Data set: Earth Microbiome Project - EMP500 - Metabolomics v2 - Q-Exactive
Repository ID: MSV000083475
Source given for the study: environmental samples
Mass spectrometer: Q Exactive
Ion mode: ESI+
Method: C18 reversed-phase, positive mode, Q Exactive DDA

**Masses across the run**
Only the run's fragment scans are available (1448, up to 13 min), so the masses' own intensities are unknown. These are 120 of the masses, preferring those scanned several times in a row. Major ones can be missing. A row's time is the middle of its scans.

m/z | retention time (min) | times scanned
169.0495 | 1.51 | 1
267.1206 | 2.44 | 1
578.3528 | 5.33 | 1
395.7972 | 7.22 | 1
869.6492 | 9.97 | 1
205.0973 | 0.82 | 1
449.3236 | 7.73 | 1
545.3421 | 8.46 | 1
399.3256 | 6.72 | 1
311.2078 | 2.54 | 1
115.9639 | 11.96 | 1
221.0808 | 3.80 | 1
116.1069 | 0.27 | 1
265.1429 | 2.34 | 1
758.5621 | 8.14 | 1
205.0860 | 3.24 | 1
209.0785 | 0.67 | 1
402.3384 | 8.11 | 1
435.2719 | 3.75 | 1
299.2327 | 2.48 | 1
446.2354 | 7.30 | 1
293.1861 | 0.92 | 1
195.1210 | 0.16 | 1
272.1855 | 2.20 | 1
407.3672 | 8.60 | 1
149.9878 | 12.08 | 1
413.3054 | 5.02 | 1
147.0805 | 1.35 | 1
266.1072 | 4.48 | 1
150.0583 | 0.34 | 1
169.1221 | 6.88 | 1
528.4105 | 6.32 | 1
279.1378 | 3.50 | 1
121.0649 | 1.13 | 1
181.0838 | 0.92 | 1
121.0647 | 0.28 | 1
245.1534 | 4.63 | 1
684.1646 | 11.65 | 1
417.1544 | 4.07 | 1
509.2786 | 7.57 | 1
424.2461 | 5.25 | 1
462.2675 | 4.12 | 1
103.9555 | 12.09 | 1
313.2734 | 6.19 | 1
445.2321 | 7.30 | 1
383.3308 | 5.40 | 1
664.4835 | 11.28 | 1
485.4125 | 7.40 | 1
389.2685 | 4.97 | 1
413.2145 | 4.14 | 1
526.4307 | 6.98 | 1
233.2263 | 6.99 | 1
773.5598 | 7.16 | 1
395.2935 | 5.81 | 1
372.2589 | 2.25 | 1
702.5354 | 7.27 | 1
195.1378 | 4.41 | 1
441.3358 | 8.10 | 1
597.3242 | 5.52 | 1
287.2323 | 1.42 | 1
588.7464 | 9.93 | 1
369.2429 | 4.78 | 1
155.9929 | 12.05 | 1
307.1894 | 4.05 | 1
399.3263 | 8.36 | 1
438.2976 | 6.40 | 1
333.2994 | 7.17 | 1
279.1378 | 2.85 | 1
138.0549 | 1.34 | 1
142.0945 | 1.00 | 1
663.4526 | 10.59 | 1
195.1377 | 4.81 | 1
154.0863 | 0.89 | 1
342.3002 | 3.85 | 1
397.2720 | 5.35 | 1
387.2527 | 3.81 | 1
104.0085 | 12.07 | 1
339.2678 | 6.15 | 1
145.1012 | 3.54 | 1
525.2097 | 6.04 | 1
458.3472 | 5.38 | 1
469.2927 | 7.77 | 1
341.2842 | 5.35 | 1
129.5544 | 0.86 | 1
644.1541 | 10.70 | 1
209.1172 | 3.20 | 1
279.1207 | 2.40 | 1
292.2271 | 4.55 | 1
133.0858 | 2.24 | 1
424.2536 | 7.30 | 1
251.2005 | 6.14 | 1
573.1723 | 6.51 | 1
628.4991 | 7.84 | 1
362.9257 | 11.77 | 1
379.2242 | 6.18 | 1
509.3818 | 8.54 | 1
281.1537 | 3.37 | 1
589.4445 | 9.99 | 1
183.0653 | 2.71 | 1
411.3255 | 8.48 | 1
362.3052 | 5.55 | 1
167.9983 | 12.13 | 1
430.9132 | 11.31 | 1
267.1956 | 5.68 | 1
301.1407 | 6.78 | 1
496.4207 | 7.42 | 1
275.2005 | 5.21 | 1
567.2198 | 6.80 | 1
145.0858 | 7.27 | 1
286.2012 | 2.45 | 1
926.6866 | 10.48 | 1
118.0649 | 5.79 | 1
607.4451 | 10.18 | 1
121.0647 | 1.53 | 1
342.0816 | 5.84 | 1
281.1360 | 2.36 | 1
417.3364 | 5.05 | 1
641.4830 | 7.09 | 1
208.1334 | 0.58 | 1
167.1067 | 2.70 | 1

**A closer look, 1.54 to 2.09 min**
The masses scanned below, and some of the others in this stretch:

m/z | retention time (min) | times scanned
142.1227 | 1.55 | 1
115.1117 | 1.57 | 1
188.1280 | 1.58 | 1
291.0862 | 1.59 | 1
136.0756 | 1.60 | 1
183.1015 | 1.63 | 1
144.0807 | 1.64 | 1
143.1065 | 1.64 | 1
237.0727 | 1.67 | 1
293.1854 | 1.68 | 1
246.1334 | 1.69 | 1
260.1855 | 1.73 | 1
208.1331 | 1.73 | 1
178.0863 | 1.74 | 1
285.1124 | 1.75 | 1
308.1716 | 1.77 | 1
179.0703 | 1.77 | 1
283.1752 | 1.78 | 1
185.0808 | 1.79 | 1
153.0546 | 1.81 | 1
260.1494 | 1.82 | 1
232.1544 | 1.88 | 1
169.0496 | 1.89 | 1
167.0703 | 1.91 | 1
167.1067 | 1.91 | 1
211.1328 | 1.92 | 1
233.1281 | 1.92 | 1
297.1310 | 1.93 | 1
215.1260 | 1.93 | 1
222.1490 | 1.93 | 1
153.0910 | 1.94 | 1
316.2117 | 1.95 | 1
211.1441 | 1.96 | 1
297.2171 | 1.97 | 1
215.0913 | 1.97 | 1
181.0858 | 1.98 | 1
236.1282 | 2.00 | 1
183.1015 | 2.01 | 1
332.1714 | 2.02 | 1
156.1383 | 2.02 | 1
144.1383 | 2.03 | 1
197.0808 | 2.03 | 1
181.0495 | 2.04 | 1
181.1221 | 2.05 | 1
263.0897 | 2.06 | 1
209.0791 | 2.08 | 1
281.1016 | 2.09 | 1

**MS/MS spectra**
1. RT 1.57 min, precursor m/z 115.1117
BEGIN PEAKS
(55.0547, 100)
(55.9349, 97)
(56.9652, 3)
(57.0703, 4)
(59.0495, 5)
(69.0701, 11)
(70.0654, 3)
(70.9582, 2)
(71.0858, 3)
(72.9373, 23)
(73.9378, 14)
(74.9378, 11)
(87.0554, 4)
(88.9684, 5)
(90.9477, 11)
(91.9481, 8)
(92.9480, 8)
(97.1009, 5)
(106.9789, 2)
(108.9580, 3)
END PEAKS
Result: Ion formula C7H15O+; adduct and structure open. May be an in-source fragment. Much of the strong signal is not assigned to this ion.

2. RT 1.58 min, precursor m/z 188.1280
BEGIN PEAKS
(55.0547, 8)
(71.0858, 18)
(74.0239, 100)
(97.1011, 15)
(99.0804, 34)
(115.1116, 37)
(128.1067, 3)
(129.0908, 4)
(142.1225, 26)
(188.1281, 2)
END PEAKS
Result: Tentatively 2-amino-4-oxononanoic acid, CCCCCC(=O)CC(N)C(=O)O (C9H17NO3, [M+H]+). Class: Carboxylic acids and derivatives.
Possible structures for C9H17NO3 [M+H]+ (probability): 69% 2-amino-4-oxononanoic acid, CCCCCC(=O)CC(N)C(=O)O; 31% something else
Peak formulas, by exact mass: 188.1281 precursor; 142.1225 C8H16NO+ (loss of CH2O2); 129.0908 C7H13O2+ (loss of C2H5NO); 115.1116 C7H15O+ (loss of C2H3NO2); 99.0804 C6H11O+ (loss of C3H7NO2); 97.1011 C7H13+ (loss of C2H5NO3); 74.0239 C2H4NO2+ (loss of C7H14O); 71.0858 C5H11+ (loss of C4H7NO3); 55.0547 C4H7+ (loss of C5H11NO3)

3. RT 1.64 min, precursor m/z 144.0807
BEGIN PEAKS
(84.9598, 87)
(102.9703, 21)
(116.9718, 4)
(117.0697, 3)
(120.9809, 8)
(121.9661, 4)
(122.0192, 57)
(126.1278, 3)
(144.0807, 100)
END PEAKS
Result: Ion formula C10H10N+; adduct and structure open. This scan alone may not settle the call. Much of the strong signal is not assigned to this ion.

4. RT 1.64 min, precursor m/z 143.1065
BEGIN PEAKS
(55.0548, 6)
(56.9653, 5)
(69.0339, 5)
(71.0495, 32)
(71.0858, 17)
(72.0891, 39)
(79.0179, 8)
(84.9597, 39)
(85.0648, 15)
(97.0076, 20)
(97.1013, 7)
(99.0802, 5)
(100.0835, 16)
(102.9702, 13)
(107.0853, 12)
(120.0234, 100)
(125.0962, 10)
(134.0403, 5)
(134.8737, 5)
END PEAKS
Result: Ion formula C8H15O2+; adduct and structure open. Much of the strong signal is not assigned to this ion.

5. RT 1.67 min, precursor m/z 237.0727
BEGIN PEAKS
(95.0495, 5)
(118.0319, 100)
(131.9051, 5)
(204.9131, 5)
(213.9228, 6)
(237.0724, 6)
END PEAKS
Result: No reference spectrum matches. Candidate ion formulas, none certain: C8H17N2O2S2+, score 0.34. By mass alone: 95.0495 C6H7O+.

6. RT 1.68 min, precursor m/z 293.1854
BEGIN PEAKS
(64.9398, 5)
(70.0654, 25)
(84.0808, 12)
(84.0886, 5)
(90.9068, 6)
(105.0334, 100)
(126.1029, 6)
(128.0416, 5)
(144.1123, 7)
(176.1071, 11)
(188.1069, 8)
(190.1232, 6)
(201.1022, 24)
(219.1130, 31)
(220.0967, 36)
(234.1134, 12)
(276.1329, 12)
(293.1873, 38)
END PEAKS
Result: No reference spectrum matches. Candidate ion formulas, none certain: C16H25N2O3+, score 0.45. By mass alone: 126.1029 C6H12N3+, 84.0808 C5H10N+, 70.0654 C4H8N+. Possible markers: 70.0654 (proline immonium).

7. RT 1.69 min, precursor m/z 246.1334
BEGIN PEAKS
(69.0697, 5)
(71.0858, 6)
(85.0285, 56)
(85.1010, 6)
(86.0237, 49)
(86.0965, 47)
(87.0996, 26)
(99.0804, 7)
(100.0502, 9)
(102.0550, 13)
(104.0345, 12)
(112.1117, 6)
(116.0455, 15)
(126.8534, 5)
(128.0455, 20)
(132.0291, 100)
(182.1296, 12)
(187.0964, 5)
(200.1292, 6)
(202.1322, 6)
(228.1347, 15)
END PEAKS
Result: Likely formula C11H19NO5 ([M+H]+, ion C11H20NO5+).
Possible structures for C11H19NO5 [M+H]+ (probability): 12% CCCCCC(=O)CC(NCC(=O)O)C(=O)O (in silico); 88% something else
Peak formulas, by exact mass: 187.0964 C9H15O4+ (loss of C2H5NO); 132.0291 C4H6NO4+ (loss of C7H14O); 112.1117 C7H14N+ (loss of C4H6O5); 104.0345 C3H6NO3+ (loss of C8H14O2); 102.0550 C4H8NO2+ (loss of C7H12O3); 99.0804 C6H11O+ (loss of C5H9NO4); 86.0965 C5H12N+ (loss of C6H8O5); 86.0237 C3H4NO2+ (loss of C8H16O3); 85.1010 C6H13+ (loss of C5H7NO5); 85.0285 C4H5O2+ (loss of C7H15NO3); 71.0858 C5H11+ (loss of C6H9NO5); 69.0697 C5H9+ (loss of C6H11NO5)

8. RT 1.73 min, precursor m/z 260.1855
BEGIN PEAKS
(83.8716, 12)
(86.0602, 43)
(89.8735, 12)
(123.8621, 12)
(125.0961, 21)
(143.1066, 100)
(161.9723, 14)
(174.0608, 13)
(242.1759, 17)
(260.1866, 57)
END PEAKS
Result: Ion formula C13H26NO4+; adduct and structure open.
Peak formulas, by exact mass: 260.1866 precursor; 242.1759 C13H24NO3+ (loss of H2O); 143.1066 C8H15O2+ (loss of C5H11NO2); 125.0961 C8H13O+ (loss of C5H13NO3); 86.0602 C4H8NO+ (loss of C9H18O3)

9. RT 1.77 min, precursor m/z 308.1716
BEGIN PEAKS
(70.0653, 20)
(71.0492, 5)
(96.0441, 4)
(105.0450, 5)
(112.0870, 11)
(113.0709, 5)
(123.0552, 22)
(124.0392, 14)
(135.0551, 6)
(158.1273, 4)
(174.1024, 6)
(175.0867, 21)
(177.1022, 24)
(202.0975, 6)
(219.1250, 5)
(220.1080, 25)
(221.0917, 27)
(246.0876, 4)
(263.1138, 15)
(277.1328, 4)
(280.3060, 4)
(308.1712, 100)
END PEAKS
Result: Likely formula C14H21N5O3 ([M+H]+, ion C14H22N5O3+). Class: Carboxylic acids and derivatives.
Possible structures for C14H21N5O3 [M+H]+ (probability): 13% CN(C)C(=N)NCCCC(NC(=O)c1ccccn1)C(=O)O (in silico); 87% something else
Peak formulas, by exact mass: 308.1712 precursor; 263.1138 C12H15N4O3+ (loss of C2H7N); 221.0917 C11H13N2O3+ (loss of C3H9N3); 220.1080 C11H14N3O2+ (loss of C3H8N2O); 202.0975 C11H12N3O+ (loss of C3H10N2O2); 177.1022 C10H13N2O+ (loss of C4H9N3O2); 175.0867 C10H11N2O+ (loss of C4H11N3O2); 174.1024 C10H12N3+ (loss of C4H10N2O3); 135.0551 C7H7N2O+ (loss of C7H15N3O2); 124.0392 C6H6NO2+ (loss of C8H16N4O); 123.0552 C6H7N2O+ (loss of C8H15N3O2); 113.0709 C5H9N2O+ (loss of C9H13N3O2); 112.0870 C5H10N3+ (loss of C9H12N2O3); 105.0450 C6H5N2+; 96.0441 C5H6NO+; 71.0492 C4H7O+; 70.0653 C4H8N+

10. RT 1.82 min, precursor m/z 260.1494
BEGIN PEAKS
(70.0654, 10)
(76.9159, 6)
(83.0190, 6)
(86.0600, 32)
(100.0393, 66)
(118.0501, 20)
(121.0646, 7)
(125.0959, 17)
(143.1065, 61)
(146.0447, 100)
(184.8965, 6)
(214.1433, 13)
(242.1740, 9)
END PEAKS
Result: Likely formula C12H21NO5 ([M+H]+, ion C12H22NO5+).
Peak formulas, by exact mass: 214.1433 C11H20NO3+ (loss of CH2O2); 146.0447 C5H8NO4+ (loss of C7H14O); 143.1065 C8H15O2+ (loss of C4H7NO3); 125.0959 C8H13O+ (loss of C4H9NO4); 121.0646 C8H9O+; 118.0501 C4H8NO3+ (loss of C8H14O2); 100.0393 C4H6NO2+ (loss of C8H16O3); 86.0600 C4H8NO+ (loss of C8H14O4); 70.0654 C4H8N+ (loss of C8H14O5)

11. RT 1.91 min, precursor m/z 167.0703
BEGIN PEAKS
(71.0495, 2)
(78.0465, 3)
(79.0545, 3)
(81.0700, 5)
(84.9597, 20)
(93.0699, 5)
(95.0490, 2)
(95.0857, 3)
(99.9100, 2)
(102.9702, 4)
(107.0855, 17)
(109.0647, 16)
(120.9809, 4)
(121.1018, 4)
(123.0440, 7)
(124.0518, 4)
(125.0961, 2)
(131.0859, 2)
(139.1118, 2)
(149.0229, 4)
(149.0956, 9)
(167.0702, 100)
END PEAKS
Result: Likely formula C9H10O3 ([M+H]+, ion C9H11O3+).
Peak formulas, by exact mass: 167.0702 precursor; 124.0518 C7H8O2+•; 123.0440 C7H7O2+ (loss of C2H4O); 109.0647 C7H9O+ (loss of C2H2O2); 95.0857 C7H11+ (loss of C2O3); 95.0490 C6H7O+ (loss of C3H4O2); 93.0699 C7H9+ (loss of C2H2O3); 81.0700 C6H9+ (loss of C3H2O3); 79.0545 C6H7+ (loss of C3H4O3); 78.0465 C6H6+•; 71.0495 C4H7O+ (loss of C5H4O2)

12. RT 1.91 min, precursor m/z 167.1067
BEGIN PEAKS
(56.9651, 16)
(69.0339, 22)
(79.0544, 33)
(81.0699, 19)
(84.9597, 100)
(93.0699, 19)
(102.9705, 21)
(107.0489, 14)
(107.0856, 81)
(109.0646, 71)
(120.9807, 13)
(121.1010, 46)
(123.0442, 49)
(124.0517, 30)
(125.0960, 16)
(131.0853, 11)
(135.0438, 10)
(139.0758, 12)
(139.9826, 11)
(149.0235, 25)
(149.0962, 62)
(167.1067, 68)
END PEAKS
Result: Ion formula C10H15O2+; adduct and structure open.
Peak formulas, by exact mass: 167.1067 precursor; 149.0962 C10H13O+ (loss of H2O); 139.0758 C8H11O2+ (loss of C2H4); 131.0853 C10H11+ (loss of 2 H2O); 125.0960 C8H13O+ (loss of C2H2O); 124.0517 C7H8O2+•; 123.0442 C7H7O2+ (loss of C3H8); 121.1010 C9H13+ (loss of CH2O2); 109.0646 C7H9O+ (loss of C3H6O); 107.0856 C8H11+ (loss of C2H4O2); 107.0489 C7H7O+ (loss of C3H8O); 93.0699 C7H9+ (loss of C3H6O2); 81.0699 C6H9+ (loss of C4H6O2); 79.0544 C6H7+ (loss of C4H8O2); 69.0339 C4H5O+ (loss of C6H10O)

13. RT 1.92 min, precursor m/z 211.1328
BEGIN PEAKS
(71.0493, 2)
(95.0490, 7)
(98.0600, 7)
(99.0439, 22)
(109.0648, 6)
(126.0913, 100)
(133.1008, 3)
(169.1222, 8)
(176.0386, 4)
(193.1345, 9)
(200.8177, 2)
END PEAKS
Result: Likely formula C12H18O3 ([M+H]+, ion C12H19O3+).

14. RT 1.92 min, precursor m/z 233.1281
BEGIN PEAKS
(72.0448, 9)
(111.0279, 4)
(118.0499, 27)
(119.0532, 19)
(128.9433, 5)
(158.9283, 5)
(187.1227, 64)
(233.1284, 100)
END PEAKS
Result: Likely formula C13H16N2O2 ([M+H]+, ion C13H17N2O2+).
Possible structures for C13H16N2O2 [M+H]+ (probability): 33% Pirmagrel, O=C(O)CCCCCc1cccc2cncn12; 67% something else
Peak formulas, by exact mass: 233.1284 precursor; 187.1227 C12H15N2+ (loss of CH2O2); 72.0448 C3H6NO+ (loss of C10H11NO)

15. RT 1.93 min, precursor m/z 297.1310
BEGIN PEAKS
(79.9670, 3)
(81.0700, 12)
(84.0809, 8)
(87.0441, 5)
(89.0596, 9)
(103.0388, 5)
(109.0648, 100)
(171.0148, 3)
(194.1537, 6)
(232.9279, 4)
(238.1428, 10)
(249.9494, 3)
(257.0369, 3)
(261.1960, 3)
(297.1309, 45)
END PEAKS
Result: Best ion formula, uncertain: C13H22NaO6+. This scan alone may not settle the call.
Peak formulas, by exact mass: 297.1309 precursor; 109.0648 C7H9O+ (loss of C6H13NaO5); 103.0388 C4H7O3+ (loss of C9H15NaO3); 89.0596 C4H9O2+; 87.0441 C4H7O2+; 81.0700 C6H9+

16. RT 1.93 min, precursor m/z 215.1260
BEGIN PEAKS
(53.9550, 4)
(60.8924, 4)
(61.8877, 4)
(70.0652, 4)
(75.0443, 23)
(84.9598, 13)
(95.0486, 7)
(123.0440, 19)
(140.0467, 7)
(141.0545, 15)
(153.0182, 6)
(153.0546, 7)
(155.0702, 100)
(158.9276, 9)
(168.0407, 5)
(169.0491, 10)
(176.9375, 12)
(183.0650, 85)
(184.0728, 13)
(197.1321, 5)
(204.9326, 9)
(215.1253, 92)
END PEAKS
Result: Reads as inorganic or metal-containing ion. This scan alone may not settle the call.

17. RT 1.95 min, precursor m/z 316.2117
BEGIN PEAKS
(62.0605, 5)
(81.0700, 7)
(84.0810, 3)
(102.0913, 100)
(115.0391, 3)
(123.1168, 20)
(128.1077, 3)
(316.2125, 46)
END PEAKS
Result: Likely formula C16H29NO5 ([M+H]+, ion C16H30NO5+). Class: Fatty Acyls.
Possible structures for C16H29NO5 [M+H]+ (probability): 11% COC(=O)CCC(=O)OCCN1C(C)(C)CC(O)CC1(C)C; 3% CC1(C)CC(OC(=O)CCCC(=O)O)CC(C)(C)N1CCO (in silico); 3% COC(=O)CCC(=O)OC1CC(C)(C)N(CCO)C(C)(C)C1 (in silico); 83% something else
Peak formulas, by exact mass: 316.2125 precursor; 123.1168 C9H15+ (loss of C7H15NO5); 102.0913 C5H12NO+; 81.0700 C6H9+; 62.0605 C2H8NO+

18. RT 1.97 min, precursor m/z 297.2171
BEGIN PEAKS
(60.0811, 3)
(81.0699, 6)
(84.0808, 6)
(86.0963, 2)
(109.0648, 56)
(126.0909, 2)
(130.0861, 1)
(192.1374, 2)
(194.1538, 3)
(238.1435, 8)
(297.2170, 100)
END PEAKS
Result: Likely formula C16H28N2O3 ([M+H]+, ion C16H29N2O3+).
Peak formulas, by exact mass: 297.2170 precursor; 238.1435 C13H20NO3+ (loss of C3H9N); 194.1538 C12H20NO+ (loss of C4H9NO2); 192.1374 C12H18NO+ (loss of C4H11NO2); 109.0648 C7H9O+ (loss of C9H20N2O2); 84.0808 C5H10N+; 81.0699 C6H9+; 60.0811 C3H10N+

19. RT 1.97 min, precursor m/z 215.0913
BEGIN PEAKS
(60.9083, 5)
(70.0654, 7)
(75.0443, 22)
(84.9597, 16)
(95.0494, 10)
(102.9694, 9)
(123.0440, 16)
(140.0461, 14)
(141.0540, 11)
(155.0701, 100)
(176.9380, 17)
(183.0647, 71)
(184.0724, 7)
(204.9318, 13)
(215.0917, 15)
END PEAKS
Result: Likely formula C10H14O5 ([M+H]+, ion C10H15O5+).
Possible structures for C10H14O5 [M+H]+ (probability): 7% 2,4,4,5-tetramethoxycyclohexa-2,5-dien-1-one, COC1=CC(OC)(OC)C(OC)=CC1=O; 4% 2,3,4,4-tetramethoxycyclohexa-2,5-dien-1-one, COC1=C(OC)C(OC)(OC)C=CC1=O; 89% something else
Peak formulas, by exact mass: 215.0917 precursor; 183.0647 C9H11O4+ (loss of CH4O); 155.0701 C8H11O3+ (loss of C2H4O2); 141.0540 C7H9O3+ (loss of C3H6O2); 140.0461 C7H8O3+•; 123.0440 C7H7O2+ (loss of C3H8O3); 95.0494 C6H7O+ (loss of C4H8O4); 75.0443 C3H7O2+ (loss of C7H8O3)

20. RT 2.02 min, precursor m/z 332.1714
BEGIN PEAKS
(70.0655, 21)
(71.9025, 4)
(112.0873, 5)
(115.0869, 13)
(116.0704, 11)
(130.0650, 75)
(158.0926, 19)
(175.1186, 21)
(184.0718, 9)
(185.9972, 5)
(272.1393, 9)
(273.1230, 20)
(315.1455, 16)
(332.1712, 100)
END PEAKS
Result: Likely formula C16H21N5O3 ([M+H]+, ion C16H22N5O3+). Class: Carboxylic acids and derivatives.
Possible structures for C16H21N5O3 [M+H]+ (probability): 22% N=C(N)NCCCC(NC(=O)Cc1c[nH]c2ccccc12)C(=O)O (in silico); 78% something else
Peak formulas, by exact mass: 332.1712 precursor; 315.1455 C16H19N4O3+ (loss of NH3); 273.1230 C15H17N2O3+ (loss of CH5N3); 272.1393 C15H18N3O2+ (loss of CH4N2O); 184.0718 C7H10N3O3+ (loss of C9H12N2); 175.1186 C6H15N4O2+ (loss of C10H7NO); 158.0926 C6H12N3O2+ (loss of C10H10N2O); 130.0650 C9H8N+; 116.0704 C5H10NO2+; 115.0869 C5H11N2O+; 112.0873 C5H10N3+; 70.0655 C4H8N+

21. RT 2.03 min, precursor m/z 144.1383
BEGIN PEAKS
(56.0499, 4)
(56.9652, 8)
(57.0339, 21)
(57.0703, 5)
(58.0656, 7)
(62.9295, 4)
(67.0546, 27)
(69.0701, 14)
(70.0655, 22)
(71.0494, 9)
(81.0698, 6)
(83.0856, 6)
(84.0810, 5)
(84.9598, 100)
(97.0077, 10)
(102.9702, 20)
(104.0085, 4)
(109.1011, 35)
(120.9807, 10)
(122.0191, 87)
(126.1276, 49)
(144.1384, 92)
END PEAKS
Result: Likely formula C8H17NO ([M+H]+, ion C8H18NO+).

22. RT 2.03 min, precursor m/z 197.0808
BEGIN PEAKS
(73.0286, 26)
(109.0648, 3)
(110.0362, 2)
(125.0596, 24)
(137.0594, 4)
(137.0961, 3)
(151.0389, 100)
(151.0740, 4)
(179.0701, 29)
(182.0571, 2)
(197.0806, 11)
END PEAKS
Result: Tentatively beta-Hydroxypropiovanillone, COc1cc(C(=O)CCO)ccc1O (C10H12O4, [M+H]+). Class: Organooxygen compounds.
Possible structures for C10H12O4 [M+H]+ (probability): 58% beta-Hydroxypropiovanillone, COc1cc(C(=O)CCO)ccc1O; 3% 3-hydroxy-1-(3-hydroxy-4-methoxyphenyl)propan-1-one, COc1ccc(C(=O)CCO)cc1O; 39% something else
Peak formulas, by exact mass: 197.0806 precursor; 179.0701 C10H11O3+ (loss of H2O); 151.0389 C8H7O3+ (loss of C2H6O); 125.0596 C7H9O2+ (loss of C3H4O2); 73.0286 C3H5O2+ (loss of C7H8O2)

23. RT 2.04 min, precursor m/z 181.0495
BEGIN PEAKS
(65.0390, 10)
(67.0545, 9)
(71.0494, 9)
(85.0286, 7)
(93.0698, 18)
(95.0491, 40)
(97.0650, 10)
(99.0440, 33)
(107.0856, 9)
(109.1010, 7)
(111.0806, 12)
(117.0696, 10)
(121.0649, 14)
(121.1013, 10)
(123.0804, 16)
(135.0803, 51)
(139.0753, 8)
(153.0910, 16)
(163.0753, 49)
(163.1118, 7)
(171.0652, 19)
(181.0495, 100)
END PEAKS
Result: Ion formula C9H9O4+; adduct and structure open.

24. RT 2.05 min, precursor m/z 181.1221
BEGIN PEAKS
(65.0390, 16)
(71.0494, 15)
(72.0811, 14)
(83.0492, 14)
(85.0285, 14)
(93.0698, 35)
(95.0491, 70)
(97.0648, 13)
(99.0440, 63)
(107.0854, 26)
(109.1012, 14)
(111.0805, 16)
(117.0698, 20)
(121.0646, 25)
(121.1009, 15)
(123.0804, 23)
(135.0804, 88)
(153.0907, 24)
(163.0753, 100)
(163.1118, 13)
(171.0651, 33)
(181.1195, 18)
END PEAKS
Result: Ion formula C11H17O2+; adduct and structure open.
Peak formulas, by exact mass: 163.1118 C11H15O+ (loss of H2O); 153.0907 C9H13O2+ (loss of C2H4); 135.0804 C9H11O+ (loss of C2H6O); 123.0804 C8H11O+ (loss of C3H6O); 121.1009 C9H13+ (loss of C2H4O2); 121.0646 C8H9O+ (loss of C3H8O); 117.0698 C9H9+; 111.0805 C7H11O+ (loss of C4H6O); 109.1012 C8H13+ (loss of C3H4O2); 107.0854 C8H11+ (loss of C3H6O2); 99.0440 C5H7O2+ (loss of C6H10); 97.0648 C6H9O+ (loss of C5H8O); 95.0491 C6H7O+ (loss of C5H10O); 93.0698 C7H9+ (loss of C4H8O2); 85.0285 C4H5O2+ (loss of C7H12); 83.0492 C5H7O+ (loss of C6H10O); 71.0494 C4H7O+ (loss of C7H10O); 65.0390 C5H5+ (loss of C6H12O2)

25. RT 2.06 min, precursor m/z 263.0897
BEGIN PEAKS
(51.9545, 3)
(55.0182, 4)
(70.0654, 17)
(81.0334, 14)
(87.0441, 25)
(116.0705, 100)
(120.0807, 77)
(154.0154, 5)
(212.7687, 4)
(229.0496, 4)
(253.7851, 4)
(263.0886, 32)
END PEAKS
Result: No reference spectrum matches. No confident formula. By mass alone: 120.0807 C8H10N+, 116.0705 C5H10NO2+, 87.0441 C4H7O2+, 81.0334 C5H5O+, 70.0654 C4H8N+. Possible markers: 120.0807 (phenylalanine immonium), 70.0654 (proline immonium).

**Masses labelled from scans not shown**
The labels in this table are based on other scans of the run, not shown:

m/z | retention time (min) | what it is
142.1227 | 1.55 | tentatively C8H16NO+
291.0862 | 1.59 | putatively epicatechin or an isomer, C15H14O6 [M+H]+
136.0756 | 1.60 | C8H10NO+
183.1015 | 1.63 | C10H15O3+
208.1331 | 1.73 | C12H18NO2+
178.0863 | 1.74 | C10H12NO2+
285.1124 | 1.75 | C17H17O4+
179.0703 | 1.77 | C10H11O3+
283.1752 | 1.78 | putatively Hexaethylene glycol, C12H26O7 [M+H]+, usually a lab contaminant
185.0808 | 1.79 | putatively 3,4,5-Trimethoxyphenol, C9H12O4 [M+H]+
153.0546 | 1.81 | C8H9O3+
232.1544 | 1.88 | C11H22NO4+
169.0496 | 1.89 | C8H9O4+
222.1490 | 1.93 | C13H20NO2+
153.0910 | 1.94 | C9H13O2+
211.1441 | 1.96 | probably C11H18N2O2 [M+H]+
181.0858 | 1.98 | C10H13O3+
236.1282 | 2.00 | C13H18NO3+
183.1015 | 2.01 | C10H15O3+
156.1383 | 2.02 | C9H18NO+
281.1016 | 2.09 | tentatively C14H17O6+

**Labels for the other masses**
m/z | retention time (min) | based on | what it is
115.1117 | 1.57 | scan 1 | probably C7H15O+ (the spectrum may be mixed)
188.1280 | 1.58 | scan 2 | tentatively 2-amino-4-oxononanoic acid, C9H17NO3 [M+H]+
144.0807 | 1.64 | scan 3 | probably C10H10N+ (the spectrum may be mixed)
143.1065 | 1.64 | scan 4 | probably C8H15O2+ (the spectrum may be mixed)
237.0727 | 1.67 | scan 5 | unlabelled
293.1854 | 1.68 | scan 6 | unlabelled
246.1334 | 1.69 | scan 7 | probably C11H19NO5 [M+H]+
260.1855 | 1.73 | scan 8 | C13H26NO4+
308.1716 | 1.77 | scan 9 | probably C14H21N5O3 [M+H]+
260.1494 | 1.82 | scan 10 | probably C12H21NO5 [M+H]+
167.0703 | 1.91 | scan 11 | probably C9H10O3 [M+H]+
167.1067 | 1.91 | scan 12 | C10H15O2+
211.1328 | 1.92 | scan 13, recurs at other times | probably C12H18O3 [M+H]+ (perhaps background, or a peak's tail)
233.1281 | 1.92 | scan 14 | probably C13H16N2O2 [M+H]+
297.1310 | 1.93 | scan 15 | tentatively C13H22NaO6+
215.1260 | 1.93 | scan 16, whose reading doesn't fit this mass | unlabelled
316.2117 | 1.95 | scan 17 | probably C16H29NO5 [M+H]+
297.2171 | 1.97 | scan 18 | probably C16H28N2O3 [M+H]+
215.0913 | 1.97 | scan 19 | probably C10H14O5 [M+H]+
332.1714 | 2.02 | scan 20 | probably C16H21N5O3 [M+H]+
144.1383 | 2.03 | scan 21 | probably C8H17NO [M+H]+
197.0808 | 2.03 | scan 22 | tentatively beta-Hydroxypropiovanillone, C10H12O4 [M+H]+
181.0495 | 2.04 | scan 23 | probably C9H9O4+
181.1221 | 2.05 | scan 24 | C11H17O2+
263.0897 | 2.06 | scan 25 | unlabelled
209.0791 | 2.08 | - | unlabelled